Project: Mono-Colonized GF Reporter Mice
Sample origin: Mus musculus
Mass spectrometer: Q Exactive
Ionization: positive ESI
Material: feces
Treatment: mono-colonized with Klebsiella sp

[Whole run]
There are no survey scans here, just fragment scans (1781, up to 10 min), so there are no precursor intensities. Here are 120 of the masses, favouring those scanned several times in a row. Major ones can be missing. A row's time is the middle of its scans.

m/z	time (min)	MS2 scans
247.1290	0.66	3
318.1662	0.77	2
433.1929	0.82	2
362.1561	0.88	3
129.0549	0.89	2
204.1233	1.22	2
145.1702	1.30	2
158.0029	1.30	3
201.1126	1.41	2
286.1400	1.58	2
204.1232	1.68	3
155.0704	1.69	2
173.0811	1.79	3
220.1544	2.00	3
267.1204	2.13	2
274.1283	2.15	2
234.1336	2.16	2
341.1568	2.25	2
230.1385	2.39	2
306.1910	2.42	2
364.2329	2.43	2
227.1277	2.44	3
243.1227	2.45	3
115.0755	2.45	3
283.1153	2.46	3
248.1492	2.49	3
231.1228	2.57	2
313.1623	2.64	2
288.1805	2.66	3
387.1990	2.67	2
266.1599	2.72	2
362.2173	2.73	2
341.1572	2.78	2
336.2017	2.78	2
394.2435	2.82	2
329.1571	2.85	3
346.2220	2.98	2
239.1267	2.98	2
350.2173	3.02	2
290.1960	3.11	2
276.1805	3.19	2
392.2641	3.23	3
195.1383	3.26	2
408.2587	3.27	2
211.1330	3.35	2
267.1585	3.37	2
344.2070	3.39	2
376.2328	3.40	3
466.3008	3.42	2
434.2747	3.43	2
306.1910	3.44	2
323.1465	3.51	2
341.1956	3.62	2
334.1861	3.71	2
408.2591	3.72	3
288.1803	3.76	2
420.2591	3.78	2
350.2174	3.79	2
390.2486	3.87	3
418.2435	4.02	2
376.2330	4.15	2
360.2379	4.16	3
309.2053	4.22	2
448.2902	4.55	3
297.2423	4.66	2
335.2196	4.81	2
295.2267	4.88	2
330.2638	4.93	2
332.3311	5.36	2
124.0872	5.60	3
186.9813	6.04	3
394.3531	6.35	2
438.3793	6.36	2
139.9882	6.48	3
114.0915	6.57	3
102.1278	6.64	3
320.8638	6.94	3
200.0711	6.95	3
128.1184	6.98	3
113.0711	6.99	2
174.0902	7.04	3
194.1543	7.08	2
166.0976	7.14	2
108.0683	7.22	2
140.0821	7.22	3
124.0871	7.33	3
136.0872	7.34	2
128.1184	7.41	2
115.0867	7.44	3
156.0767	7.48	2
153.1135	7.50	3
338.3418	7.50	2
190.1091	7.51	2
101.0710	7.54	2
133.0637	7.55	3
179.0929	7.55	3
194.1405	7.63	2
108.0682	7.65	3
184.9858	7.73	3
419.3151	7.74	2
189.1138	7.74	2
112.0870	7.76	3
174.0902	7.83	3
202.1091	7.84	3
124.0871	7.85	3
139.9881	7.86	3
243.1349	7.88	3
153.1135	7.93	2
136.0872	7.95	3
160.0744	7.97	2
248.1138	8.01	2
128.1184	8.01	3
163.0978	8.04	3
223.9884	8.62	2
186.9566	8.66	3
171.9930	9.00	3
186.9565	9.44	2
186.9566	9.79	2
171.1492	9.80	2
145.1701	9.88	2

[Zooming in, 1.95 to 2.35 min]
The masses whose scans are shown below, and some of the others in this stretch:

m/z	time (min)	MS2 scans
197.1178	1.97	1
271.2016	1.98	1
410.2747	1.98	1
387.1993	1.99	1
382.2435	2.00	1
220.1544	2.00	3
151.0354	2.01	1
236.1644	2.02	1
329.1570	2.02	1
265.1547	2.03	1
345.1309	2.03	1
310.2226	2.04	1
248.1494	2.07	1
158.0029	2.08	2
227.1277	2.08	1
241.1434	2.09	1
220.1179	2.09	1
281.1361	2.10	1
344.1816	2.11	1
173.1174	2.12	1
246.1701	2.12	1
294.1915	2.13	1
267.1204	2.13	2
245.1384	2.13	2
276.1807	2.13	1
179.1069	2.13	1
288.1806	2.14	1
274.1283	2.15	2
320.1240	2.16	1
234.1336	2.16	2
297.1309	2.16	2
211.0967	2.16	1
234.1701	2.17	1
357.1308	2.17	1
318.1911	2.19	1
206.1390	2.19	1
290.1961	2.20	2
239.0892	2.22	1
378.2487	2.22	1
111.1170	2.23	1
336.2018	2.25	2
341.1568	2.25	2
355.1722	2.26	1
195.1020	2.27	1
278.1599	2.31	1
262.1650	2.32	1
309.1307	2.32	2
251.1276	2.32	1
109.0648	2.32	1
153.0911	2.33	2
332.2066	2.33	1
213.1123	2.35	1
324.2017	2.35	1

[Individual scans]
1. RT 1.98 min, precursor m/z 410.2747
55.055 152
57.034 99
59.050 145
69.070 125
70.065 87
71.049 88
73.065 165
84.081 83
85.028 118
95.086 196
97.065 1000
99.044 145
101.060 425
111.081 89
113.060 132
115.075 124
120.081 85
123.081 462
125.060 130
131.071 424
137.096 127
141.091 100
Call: Ion C19H40NO8+, likely [M+NH4]+ of C19H36O8; structure open.
Annotated peaks:
- 55.055 C4H7+
- 57.034 C3H5O+
- 59.050 C3H7O+
- 69.070 C5H9+
- 71.049 C4H7O+
- 73.065 C4H9O+
- 85.028 C4H5O2+
- 95.086 C7H11+
- 97.065 C6H9O+
- 99.044 C5H7O2+
- 101.060 C5H9O2+
- 111.081 C7H11O+
- 113.060 C6H9O2+
- 115.075 C6H11O2+
- 125.060 C7H9O2+
- 131.071 C6H11O3+
- 137.096 C9H13O+
- 141.091 C8H13O2+

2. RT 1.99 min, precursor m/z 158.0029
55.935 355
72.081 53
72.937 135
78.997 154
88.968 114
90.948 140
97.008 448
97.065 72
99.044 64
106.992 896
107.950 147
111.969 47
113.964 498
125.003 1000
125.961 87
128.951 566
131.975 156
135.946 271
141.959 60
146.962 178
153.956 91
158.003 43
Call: Likely iron adduct ion: FeC5H10O2+. This scan alone may not settle the call.

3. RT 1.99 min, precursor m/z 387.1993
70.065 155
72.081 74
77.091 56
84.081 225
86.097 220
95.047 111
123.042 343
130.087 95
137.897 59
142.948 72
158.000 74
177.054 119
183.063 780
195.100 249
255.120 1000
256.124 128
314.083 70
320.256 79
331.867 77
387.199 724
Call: Small ions: 130.087 C6H12NO2+, 86.097 C5H12N+, 84.081 C5H10N+, 72.081 C4H10N+, 70.065 C4H8N+. Often a marker: 86.097 (leucine or isoleucine immonium), 84.081 (lysine or pipecolate immonium), 70.065 (proline immonium); isomers are possible.

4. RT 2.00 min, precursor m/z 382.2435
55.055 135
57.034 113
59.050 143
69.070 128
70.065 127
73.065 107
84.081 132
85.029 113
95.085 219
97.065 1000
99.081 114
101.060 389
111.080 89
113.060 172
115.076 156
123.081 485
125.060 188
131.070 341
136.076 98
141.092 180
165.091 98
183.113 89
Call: Ion C17H36NO8+, likely [M+NH4]+ of C17H32O8; structure open.
Annotated peaks:
- 55.055 C4H7+
- 57.034 C3H5O+
- 59.050 C3H7O+
- 69.070 C5H9+
- 73.065 C4H9O+
- 85.029 C4H5O2+
- 95.085 C7H11+
- 97.065 C6H9O+
- 99.081 C6H11O+
- 101.060 C5H9O2+
- 111.080 C7H11O+
- 113.060 C6H9O2+
- 115.076 C6H11O2+
- 125.060 C7H9O2+
- 131.070 C6H11O3+
- 141.092 C8H13O2+
- 165.091 C10H13O2+

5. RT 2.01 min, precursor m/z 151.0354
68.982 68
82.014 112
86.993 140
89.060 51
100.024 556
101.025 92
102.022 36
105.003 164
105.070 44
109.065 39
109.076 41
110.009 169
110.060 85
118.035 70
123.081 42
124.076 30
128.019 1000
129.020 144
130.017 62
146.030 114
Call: Likely magnesium adduct ion: MgC5H7N2O2+.

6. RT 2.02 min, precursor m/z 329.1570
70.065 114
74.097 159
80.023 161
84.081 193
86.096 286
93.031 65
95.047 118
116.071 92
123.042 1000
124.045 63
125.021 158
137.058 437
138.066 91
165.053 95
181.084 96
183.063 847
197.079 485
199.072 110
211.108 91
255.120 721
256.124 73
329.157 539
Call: Small ions: 116.071 C5H10NO2+, 86.096 C5H12N+, 84.081 C5H10N+, 74.097 C4H12N+, 70.065 C4H8N+. Often a marker: 86.096 (leucine or isoleucine immonium), 84.081 (lysine or pipecolate immonium); isomers are possible.

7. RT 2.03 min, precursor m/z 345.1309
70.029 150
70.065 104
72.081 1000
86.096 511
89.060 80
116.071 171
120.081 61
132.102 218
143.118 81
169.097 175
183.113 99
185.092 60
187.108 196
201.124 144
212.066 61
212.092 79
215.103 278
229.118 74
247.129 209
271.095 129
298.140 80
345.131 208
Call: Best ion formula, uncertain: C14H21N2O8+. The call may need more than this one scan.
Annotated peaks:
- 70.029 C3H4NO+
- 70.065 C4H8N+
- 72.081 C4H10N+
- 86.096 C5H12N+
- 89.060 C4H9O2+
- 116.071 C5H10NO2+
- 120.081 C8H10N+
- 132.102 C6H14NO2+
- 143.118 C7H15N2O+
- 169.097 C8H13N2O2+
- 183.113 C9H15N2O2+
- 185.092 C8H13N2O3+
- 187.108 C8H15N2O3+
- 201.124 C9H17N2O3+
- 212.092 C10H14NO4+
- 215.103 C9H15N2O4+
- 229.118 C10H17N2O4+
- 247.129 C10H19N2O5+ loss of C4H2O3
- 345.131 C14H21N2O8+ (precursor)
Candidates for C14H17NO8 [M+NH4]+, with the chance of each:
- HBOA + O-Hex, O=C1Nc2ccccc2OC1OC1OC(CO)C(O)C(O)C1O: 0.10
- O=C1Oc2ccccc2NC1OC1OC(CO)C(O)C(O)C1O: 0.03
- O=C1C(OC2OC(CO)C(O)C(O)C2O)c2ccccc2N1O (in silico): 0.03
- other: 0.84

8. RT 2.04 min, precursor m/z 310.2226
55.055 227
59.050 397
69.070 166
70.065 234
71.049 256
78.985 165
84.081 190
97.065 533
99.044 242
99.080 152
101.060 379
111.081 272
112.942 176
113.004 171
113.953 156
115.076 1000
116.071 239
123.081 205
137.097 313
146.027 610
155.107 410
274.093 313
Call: Best ion formula, uncertain: C14H32NO6+.
Annotated peaks:
- 55.055 C4H7+
- 59.050 C3H7O+
- 69.070 C5H9+
- 71.049 C4H7O+
- 97.065 C6H9O+
- 99.044 C5H7O2+
- 99.080 C6H11O+
- 101.060 C5H9O2+
- 111.081 C7H11O+
- 115.076 C6H11O2+
- 137.097 C9H13O+
- 155.107 C9H15O2+

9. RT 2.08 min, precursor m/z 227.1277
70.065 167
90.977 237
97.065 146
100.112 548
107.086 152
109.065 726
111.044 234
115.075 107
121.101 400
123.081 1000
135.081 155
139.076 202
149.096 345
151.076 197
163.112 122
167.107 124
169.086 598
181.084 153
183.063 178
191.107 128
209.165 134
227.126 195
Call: Neutral losses: 2 H2O to 191.107, C2H4O2 to 167.107, CH2O2 + H2O to 163.112. Small ions: 149.096 C10H13O+, 139.076 C8H11O2+, 135.081 C9H11O+, 115.075 C6H11O2+, 111.044 C6H7O2+, 109.065 C7H9O+, 107.086 C8H11+, 97.065 C6H9O+, 70.065 C4H8N+. Often a marker: 70.065 (proline immonium); isomers are possible.

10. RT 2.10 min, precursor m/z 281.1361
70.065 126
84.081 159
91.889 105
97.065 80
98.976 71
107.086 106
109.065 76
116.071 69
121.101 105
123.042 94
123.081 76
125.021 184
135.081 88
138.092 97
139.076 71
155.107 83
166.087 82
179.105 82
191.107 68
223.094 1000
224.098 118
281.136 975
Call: Small ions: 155.107 C9H15O2+, 139.076 C8H11O2+, 138.092 C8H12NO+, 116.071 C5H10NO2+, 109.065 C7H9O+, 107.086 C8H11+, 97.065 C6H9O+, 84.081 C5H10N+, 70.065 C4H8N+. Often a marker: 84.081 (lysine or pipecolate immonium); isomers are possible.

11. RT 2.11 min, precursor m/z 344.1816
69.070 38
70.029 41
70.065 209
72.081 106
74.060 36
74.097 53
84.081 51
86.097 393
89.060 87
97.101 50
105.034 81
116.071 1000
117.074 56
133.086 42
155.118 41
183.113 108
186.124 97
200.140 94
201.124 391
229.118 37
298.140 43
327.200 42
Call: [M+H]+ of C15H25N3O6; a weak lead is Asp-Ile-Pro, CCC(C)C(NC(=O)C(N)CC(=O)O)C(=O)N1CCCC1C(=O)O or something close to it. Likely class: Carboxylic acids and derivatives.
Annotated peaks:
- 70.029 C3H4NO+
- 70.065 C4H8N+
- 72.081 C4H10N+
- 74.097 C4H12N+
- 84.081 C5H10N+
- 86.097 C5H12N+
- 89.060 C4H9O2+
- 97.101 C7H13+
- 105.034 C7H5O+
- 116.071 C5H10NO2+
- 133.086 C6H13O3+
- 155.118 C8H15N2O+
- 183.113 C9H15N2O2+
- 186.124 C8H16N3O2+
- 200.140 C9H18N3O2+
- 201.124 C9H17N2O3+
- 298.140 C13H20N3O5+ loss of C2H6O

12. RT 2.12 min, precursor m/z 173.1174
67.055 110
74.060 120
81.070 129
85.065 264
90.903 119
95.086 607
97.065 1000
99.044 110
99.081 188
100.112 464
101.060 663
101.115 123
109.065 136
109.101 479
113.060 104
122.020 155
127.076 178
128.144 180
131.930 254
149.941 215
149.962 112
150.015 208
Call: Ion C9H17O3+, likely [M+H]+ of C9H16O3; structure open.
Annotated peaks:
- 67.055 C5H7+
- 81.070 C6H9+ loss of C3H8O3
- 85.065 C5H9O+ loss of C4H8O2
- 95.086 C7H11+ loss of C2H6O3
- 97.065 C6H9O+ loss of C3H8O2
- 99.044 C5H7O2+ loss of C4H10O
- 99.081 C6H11O+ loss of C3H6O2
- 101.060 C5H9O2+ loss of C4H8O
- 109.065 C7H9O+
- 109.101 C8H13+ loss of CH2O2 + H2O
- 113.060 C6H9O2+ loss of C3H8O
- 127.076 C7H11O2+ loss of C2H6O

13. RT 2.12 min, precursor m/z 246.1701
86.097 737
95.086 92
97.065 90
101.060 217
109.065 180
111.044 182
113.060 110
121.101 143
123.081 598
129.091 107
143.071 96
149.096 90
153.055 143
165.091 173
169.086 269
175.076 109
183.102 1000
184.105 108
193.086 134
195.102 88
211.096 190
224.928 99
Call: Best ion formula, uncertain: C12H24NO4+.
Annotated peaks:
- 95.086 C7H11+
- 97.065 C6H9O+
- 101.060 C5H9O2+
- 109.065 C7H9O+
- 111.044 C6H7O2+
- 113.060 C6H9O2+
- 129.091 C7H13O2+
- 143.071 C7H11O3+
- 149.096 C10H13O+
- 165.091 C10H13O2+
- 169.086 C9H13O3+
- 183.102 C10H15O3+

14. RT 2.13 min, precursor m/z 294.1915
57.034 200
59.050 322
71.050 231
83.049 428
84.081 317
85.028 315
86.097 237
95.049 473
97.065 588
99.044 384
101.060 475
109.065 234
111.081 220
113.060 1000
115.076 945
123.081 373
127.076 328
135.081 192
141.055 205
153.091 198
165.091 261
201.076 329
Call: Best ion formula, uncertain: C13H28NO6+.
Annotated peaks:
- 57.034 C3H5O+
- 59.050 C3H7O+
- 71.050 C4H7O+
- 83.049 C5H7O+
- 85.028 C4H5O2+
- 95.049 C6H7O+
- 97.065 C6H9O+
- 99.044 C5H7O2+
- 101.060 C5H9O2+
- 109.065 C7H9O+
- 111.081 C7H11O+
- 113.060 C6H9O2+
- 115.076 C6H11O2+
- 127.076 C7H11O2+
- 135.081 C9H11O+
- 141.055 C7H9O3+
- 153.091 C9H13O2+
- 165.091 C10H13O2+

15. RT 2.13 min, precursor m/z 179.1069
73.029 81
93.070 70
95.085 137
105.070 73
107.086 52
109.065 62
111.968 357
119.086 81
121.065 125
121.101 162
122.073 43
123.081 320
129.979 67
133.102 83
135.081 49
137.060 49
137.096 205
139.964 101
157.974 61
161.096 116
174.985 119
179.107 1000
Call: Ion formula C11H15O2+; adduct and structure open.
Annotated peaks:
- 73.029 C3H5O2+
- 93.070 C7H9+ loss of C4H6O2
- 95.085 C7H11+ loss of C4H4O2
- 105.070 C8H9+ loss of C3H6O2
- 107.086 C8H11+ loss of C3H4O2
- 109.065 C7H9O+ loss of C4H6O
- 119.086 C9H11+ loss of C2H4O2
- 121.065 C8H9O+ loss of C3H6O
- 122.073 C8H10O+•
- 133.102 C10H13+ loss of CH2O2
- 135.081 C9H11O+ loss of C2H4O
- 137.060 C8H9O2+ loss of C3H6
- 137.096 C9H13O+ loss of C2H2O
- 161.096 C11H13O+ loss of H2O
- 179.107 C11H15O2+ (precursor)

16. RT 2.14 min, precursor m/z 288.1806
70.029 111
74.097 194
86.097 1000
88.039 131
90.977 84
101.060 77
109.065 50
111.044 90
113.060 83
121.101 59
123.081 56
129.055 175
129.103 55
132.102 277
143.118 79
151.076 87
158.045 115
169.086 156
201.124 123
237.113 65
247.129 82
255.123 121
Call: Ion C14H26NO5+, likely [M+H]+ of C14H25NO5; structure open.
Annotated peaks:
- 70.029 C3H4NO+
- 74.097 C4H12N+
- 86.097 C5H12N+
- 88.039 C3H6NO2+
- 101.060 C5H9O2+
- 109.065 C7H9O+
- 111.044 C6H7O2+
- 113.060 C6H9O2+
- 129.055 C6H9O3+
- 132.102 C6H14NO2+
- 151.076 C9H11O2+
- 158.045 C6H8NO4+
- 169.086 C9H13O3+

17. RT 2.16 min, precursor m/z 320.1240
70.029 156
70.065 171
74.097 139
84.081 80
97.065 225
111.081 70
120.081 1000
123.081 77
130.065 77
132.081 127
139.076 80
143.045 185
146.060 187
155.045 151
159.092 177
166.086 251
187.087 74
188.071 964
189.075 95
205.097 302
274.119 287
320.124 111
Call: [M+H]+ of C15H17N3O5; a weak lead is aspartyltryptophan, NC(CC(=O)O)C(=O)NC(Cc1c[nH]c2ccccc12)C(=O)O or something close to it.
Annotated peaks:
- 70.029 C3H4NO+
- 70.065 C4H8N+
- 74.097 C4H12N+
- 84.081 C5H10N+
- 97.065 C6H9O+
- 111.081 C7H11O+
- 120.081 C8H10N+
- 130.065 C9H8N+
- 132.081 C9H10N+
- 139.076 C8H11O2+
- 143.045 C5H7N2O3+
- 146.060 C9H8NO+
- 155.045 C6H7N2O3+
- 159.092 C10H11N2+
- 166.086 C9H12NO2+
- 187.087 C11H11N2O+
- 188.071 C11H10NO2+
- 205.097 C11H13N2O2+
- 274.119 C14H16N3O3+ loss of CH2O2
- 320.124 C15H18N3O5+ (precursor)
Candidates for C15H17N3O5 [M+H]+, with the chance of each:
- aspartyltryptophan, NC(CC(=O)O)C(=O)NC(Cc1c[nH]c2ccccc12)C(=O)O: 0.34
- NC(CC(=O)NC(Cc1c[nH]c2ccccc12)C(=O)O)C(=O)O: 0.03
- other: 0.63

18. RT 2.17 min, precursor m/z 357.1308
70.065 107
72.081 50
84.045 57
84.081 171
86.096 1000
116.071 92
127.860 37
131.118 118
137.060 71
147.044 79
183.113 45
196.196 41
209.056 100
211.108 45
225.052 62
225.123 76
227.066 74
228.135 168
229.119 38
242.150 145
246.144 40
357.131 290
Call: Small ions: 137.060 C8H9O2+, 131.118 C6H15N2O+, 116.071 C5H10NO2+, 86.096 C5H12N+, 84.081 C5H10N+, 84.045 C4H6NO+, 70.065 C4H8N+. Often a marker: 86.096 (leucine or isoleucine immonium), 84.081 (lysine or pipecolate immonium); isomers are possible.

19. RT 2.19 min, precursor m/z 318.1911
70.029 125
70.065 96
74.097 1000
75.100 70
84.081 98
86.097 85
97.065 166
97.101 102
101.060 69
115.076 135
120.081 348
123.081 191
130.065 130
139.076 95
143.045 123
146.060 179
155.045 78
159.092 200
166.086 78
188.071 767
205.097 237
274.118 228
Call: Ion formula C15H28NO6+; adduct and structure open. This scan alone may not settle the call.
Annotated peaks:
- 97.065 C6H9O+
- 97.101 C7H13+
- 101.060 C5H9O2+
- 115.076 C6H11O2+
- 139.076 C8H11O2+
- 166.086 C9H12NO2+

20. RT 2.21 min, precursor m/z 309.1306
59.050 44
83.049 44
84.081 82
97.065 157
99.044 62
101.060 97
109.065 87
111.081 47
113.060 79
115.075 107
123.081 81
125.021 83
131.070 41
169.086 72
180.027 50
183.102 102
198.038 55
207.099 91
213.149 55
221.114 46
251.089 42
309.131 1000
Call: Best ion formula, uncertain: C11H21N2O8+. The call may need more than this one scan.
Annotated peaks:
- 59.050 C3H7O+
- 83.049 C5H7O+
- 84.081 C5H10N+
- 97.065 C6H9O+
- 99.044 C5H7O2+
- 101.060 C5H9O2+
- 109.065 C7H9O+
- 111.081 C7H11O+
- 113.060 C6H9O2+
- 115.075 C6H11O2+
- 131.070 C6H11O3+
- 169.086 C9H13O3+
- 183.102 C10H15O3+
- 251.089 C8H15N2O7+ loss of C3H6O
- 309.131 C11H21N2O8+ (precursor)
Candidates for C11H20N2O8 [M+H]+, with the chance of each:
- NC(=O)CCC(NCC(=O)C(O)C(O)C(O)CO)C(=O)O: 0.21
- other: 0.79

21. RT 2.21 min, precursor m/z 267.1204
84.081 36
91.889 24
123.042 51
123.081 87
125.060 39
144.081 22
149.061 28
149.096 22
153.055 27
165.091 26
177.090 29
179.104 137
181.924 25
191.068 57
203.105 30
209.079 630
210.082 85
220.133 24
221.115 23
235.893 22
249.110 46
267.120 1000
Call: Ion C12H20NaO5+, likely [M+Na]+ of C12H20O5; structure open.
Annotated peaks:
- 123.042 C5H8NaO2+
- 125.060 C7H9O2+
- 149.061 C9H9O2+
- 153.055 C8H9O3+
- 165.091 C10H13O2+
- 177.090 C9H14NaO2+ loss of C3H6O3
- 179.104 C9H16NaO2+ loss of C3H4O3
- 191.068 C9H12NaO3+ loss of C3H8O2
- 203.105 C11H16NaO2+ loss of CH2O2 + H2O
- 209.079 C9H14NaO4+ loss of C3H6O
- 249.110 C12H18NaO4+ loss of H2O
- 267.120 C12H20NaO5+ (precursor)

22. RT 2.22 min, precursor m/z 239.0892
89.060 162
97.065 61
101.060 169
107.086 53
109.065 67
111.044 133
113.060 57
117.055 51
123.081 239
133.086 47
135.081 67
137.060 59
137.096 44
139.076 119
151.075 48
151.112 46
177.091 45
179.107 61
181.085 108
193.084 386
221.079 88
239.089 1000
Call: Best ion formula, uncertain: C10H16NaO5+. This scan alone may not settle the call.
Annotated peaks:
- 89.060 C4H9O2+
- 97.065 C6H9O+
- 101.060 C5H9O2+
- 107.086 C8H11+
- 109.065 C7H9O+
- 111.044 C6H7O2+
- 113.060 C6H9O2+
- 117.055 C5H9O3+
- 133.086 C6H13O3+
- 135.081 C9H11O+
- 137.060 C8H9O2+
- 137.096 C9H13O+
- 139.076 C8H11O2+
- 151.075 C9H11O2+
- 181.085 C10H13O3+
- 193.084 C9H14NaO3+ loss of CH2O2
- 221.079 C10H14NaO4+ loss of H2O
- 239.089 C10H16NaO5+ (precursor)

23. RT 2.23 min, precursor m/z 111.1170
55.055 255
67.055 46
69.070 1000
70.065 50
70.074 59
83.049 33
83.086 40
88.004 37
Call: Ion C8H15+, likely [M+H-H2O]+ of C8H16O; structure open. This scan alone may not settle the call.
Annotated peaks:
- 55.055 C4H7+ loss of C4H8
- 67.055 C5H7+ loss of C3H8
- 69.070 C5H9+ loss of C3H6
- 83.086 C6H11+ loss of C2H4
Candidates for C8H16O [M+H-H2O]+, with the chance of each:
- 1-Octen-3-ol, C=CC(O)CCCCC: 0.22
- other: 0.78

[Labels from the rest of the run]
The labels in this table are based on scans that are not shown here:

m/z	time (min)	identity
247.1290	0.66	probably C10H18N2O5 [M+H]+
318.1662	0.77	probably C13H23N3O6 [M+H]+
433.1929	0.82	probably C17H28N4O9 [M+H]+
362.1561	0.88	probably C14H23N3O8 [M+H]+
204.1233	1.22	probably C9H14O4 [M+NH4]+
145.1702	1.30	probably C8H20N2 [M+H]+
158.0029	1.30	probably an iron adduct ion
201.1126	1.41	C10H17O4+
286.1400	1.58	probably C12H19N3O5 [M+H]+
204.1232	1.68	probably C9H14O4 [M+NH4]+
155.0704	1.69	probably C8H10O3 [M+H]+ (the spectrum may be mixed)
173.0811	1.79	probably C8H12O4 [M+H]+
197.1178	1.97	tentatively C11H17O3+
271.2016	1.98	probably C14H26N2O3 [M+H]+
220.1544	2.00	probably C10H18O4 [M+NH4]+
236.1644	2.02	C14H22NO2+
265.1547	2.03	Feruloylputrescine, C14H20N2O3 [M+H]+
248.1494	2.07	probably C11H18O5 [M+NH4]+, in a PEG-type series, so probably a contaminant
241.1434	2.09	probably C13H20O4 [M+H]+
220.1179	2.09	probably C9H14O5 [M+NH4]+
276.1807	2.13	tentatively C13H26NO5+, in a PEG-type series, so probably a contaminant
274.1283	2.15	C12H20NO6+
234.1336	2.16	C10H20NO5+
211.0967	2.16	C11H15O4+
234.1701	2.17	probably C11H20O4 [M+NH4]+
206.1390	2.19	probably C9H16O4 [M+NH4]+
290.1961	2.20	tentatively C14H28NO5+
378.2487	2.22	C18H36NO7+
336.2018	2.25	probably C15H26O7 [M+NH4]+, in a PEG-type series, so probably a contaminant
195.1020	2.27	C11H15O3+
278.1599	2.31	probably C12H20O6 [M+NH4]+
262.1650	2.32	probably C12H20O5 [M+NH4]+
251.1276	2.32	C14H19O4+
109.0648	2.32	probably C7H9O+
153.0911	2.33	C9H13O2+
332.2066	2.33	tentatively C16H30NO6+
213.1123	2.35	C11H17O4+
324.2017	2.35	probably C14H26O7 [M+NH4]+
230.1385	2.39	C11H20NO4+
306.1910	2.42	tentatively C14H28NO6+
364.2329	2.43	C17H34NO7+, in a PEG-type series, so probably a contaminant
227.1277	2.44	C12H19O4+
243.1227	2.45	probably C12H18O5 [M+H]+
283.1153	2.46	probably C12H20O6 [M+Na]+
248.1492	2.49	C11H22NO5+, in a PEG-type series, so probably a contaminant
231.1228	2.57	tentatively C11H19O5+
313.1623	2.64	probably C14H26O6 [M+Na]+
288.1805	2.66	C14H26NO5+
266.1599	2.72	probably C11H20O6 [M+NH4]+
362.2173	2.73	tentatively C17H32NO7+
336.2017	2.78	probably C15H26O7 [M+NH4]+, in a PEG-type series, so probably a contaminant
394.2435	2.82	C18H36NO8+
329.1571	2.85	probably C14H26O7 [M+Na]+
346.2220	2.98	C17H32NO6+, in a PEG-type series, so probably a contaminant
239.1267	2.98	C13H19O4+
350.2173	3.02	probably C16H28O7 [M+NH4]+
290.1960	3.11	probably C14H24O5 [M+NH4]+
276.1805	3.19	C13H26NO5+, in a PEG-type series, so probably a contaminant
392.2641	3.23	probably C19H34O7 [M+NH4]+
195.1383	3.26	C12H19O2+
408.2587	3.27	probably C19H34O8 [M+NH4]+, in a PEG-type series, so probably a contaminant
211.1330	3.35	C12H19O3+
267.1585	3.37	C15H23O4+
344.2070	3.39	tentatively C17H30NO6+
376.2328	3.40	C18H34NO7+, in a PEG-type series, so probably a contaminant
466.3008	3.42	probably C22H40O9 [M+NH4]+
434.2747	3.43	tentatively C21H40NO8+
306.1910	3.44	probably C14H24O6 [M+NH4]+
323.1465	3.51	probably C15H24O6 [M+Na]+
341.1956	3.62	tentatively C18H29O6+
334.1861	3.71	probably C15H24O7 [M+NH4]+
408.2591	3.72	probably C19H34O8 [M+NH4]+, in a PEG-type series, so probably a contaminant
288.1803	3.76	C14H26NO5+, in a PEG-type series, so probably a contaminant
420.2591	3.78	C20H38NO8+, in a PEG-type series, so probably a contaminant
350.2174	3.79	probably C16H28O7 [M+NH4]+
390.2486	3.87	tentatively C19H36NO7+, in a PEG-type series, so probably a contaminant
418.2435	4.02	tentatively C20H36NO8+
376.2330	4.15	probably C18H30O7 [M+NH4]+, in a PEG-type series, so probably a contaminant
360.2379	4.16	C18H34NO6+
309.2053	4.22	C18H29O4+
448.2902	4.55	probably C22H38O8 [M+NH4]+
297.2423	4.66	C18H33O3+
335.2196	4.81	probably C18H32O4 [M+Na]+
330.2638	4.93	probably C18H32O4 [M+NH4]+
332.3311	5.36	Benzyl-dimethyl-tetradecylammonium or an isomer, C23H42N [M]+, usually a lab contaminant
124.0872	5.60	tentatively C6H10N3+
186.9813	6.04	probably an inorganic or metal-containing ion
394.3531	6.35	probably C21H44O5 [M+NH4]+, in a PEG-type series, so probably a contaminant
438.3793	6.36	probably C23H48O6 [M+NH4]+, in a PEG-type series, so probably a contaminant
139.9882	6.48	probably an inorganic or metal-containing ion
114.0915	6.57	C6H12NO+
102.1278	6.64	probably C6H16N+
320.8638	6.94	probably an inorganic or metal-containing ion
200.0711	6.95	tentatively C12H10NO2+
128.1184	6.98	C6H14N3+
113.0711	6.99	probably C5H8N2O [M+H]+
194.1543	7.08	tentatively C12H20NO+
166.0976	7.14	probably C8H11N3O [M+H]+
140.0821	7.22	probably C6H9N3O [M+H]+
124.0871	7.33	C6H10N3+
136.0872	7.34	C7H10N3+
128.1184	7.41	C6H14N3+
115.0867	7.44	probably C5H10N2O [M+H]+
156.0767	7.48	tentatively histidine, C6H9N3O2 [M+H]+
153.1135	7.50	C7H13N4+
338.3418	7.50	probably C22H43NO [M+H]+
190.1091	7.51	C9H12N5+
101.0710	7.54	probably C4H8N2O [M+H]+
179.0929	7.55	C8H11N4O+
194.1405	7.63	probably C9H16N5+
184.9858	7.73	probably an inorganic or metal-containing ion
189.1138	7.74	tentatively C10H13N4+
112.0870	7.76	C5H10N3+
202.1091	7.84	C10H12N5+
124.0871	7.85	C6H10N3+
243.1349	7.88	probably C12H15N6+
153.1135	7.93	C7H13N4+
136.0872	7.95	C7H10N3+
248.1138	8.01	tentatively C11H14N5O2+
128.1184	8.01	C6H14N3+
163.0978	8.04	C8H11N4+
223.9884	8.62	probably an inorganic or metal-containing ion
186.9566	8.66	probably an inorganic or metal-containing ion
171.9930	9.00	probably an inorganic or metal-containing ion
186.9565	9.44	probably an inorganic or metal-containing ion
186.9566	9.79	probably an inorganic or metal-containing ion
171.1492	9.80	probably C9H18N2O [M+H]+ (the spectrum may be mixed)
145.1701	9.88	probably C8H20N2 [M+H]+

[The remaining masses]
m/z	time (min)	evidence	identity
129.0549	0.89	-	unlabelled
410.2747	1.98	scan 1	probably C19H36O8 [M+NH4]+
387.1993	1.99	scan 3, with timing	probably [M+Na]+ of the molecule that gives 382.2435 (C17H32O8)
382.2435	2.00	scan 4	probably C17H32O8 [M+NH4]+
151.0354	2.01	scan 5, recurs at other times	probably a magnesium adduct ion (perhaps background, or a peak's tail)
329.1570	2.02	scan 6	unlabelled
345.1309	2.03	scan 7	tentatively C14H21N2O8+
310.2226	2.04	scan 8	tentatively C14H32NO6+
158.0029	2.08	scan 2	probably an iron adduct ion
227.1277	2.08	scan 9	unlabelled
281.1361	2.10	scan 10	unlabelled
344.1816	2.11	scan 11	tentatively Asp-Ile-Pro or an isomer, C15H25N3O6 [M+H]+
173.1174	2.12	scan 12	probably C9H16O3 [M+H]+
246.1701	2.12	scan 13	tentatively C12H24NO4+
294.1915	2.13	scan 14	tentatively C13H28NO6+
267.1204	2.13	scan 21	probably C12H20O5 [M+Na]+
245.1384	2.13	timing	probably [M+H]+ of the molecule that gives 267.1204 (C12H20O5)
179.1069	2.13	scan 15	C11H15O2+
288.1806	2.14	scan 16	probably C14H25NO5 [M+H]+
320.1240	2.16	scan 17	tentatively aspartyltryptophan or an isomer, C15H17N3O5 [M+H]+
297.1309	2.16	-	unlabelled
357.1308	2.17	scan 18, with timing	probably [M+K]+ of the molecule that gives 336.2018 (C15H26O7), in a PEG-type series, so probably a contaminant
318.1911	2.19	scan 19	probably C15H28NO6+
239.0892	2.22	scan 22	tentatively C10H16NaO5+
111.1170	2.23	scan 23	probably C8H16O [M+H-H2O]+
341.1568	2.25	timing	probably [M+Na]+ of the molecule that gives 336.2018 (C15H26O7), in a PEG-type series, so probably a contaminant
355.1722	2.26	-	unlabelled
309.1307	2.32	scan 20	tentatively C11H21N2O8+
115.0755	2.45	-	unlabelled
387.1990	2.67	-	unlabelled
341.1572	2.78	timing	probably [M+Na]+ of the molecule that gives 336.2017 (C15H26O7), in a PEG-type series, so probably a contaminant
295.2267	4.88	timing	probably [M+H-H2O]+ of the molecule that gives 330.2638 (C18H32O4)
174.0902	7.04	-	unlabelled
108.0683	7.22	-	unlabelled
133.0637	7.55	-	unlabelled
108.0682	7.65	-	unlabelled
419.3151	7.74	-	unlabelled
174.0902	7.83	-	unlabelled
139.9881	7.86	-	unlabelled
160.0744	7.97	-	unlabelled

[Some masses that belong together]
- At 2.00 min, 2 masses probably come from one molecule, C17H32O8: 382.2435 [M+NH4]+ and 387.1993 [M+Na]+.
- At 2.13 min, 2 masses probably come from one molecule, C12H20O5: 267.1204 [M+Na]+ and 245.1384 [M+H]+.
- At 2.25 min, 3 masses probably come from one molecule, C15H26O7, in a PEG-type series, so probably a contaminant: 336.2018 [M+NH4]+, 341.1568 [M+Na]+ and 357.1308 [M+K]+.
- At 2.78 min, 2 masses probably come from one molecule, C15H26O7, in a PEG-type series, so probably a contaminant: 336.2017 [M+NH4]+ and 341.1572 [M+Na]+.
- At 4.93 min, 2 masses probably come from one molecule, C18H32O4: 330.2638 [M+NH4]+ and 295.2267 [M+H-H2O]+.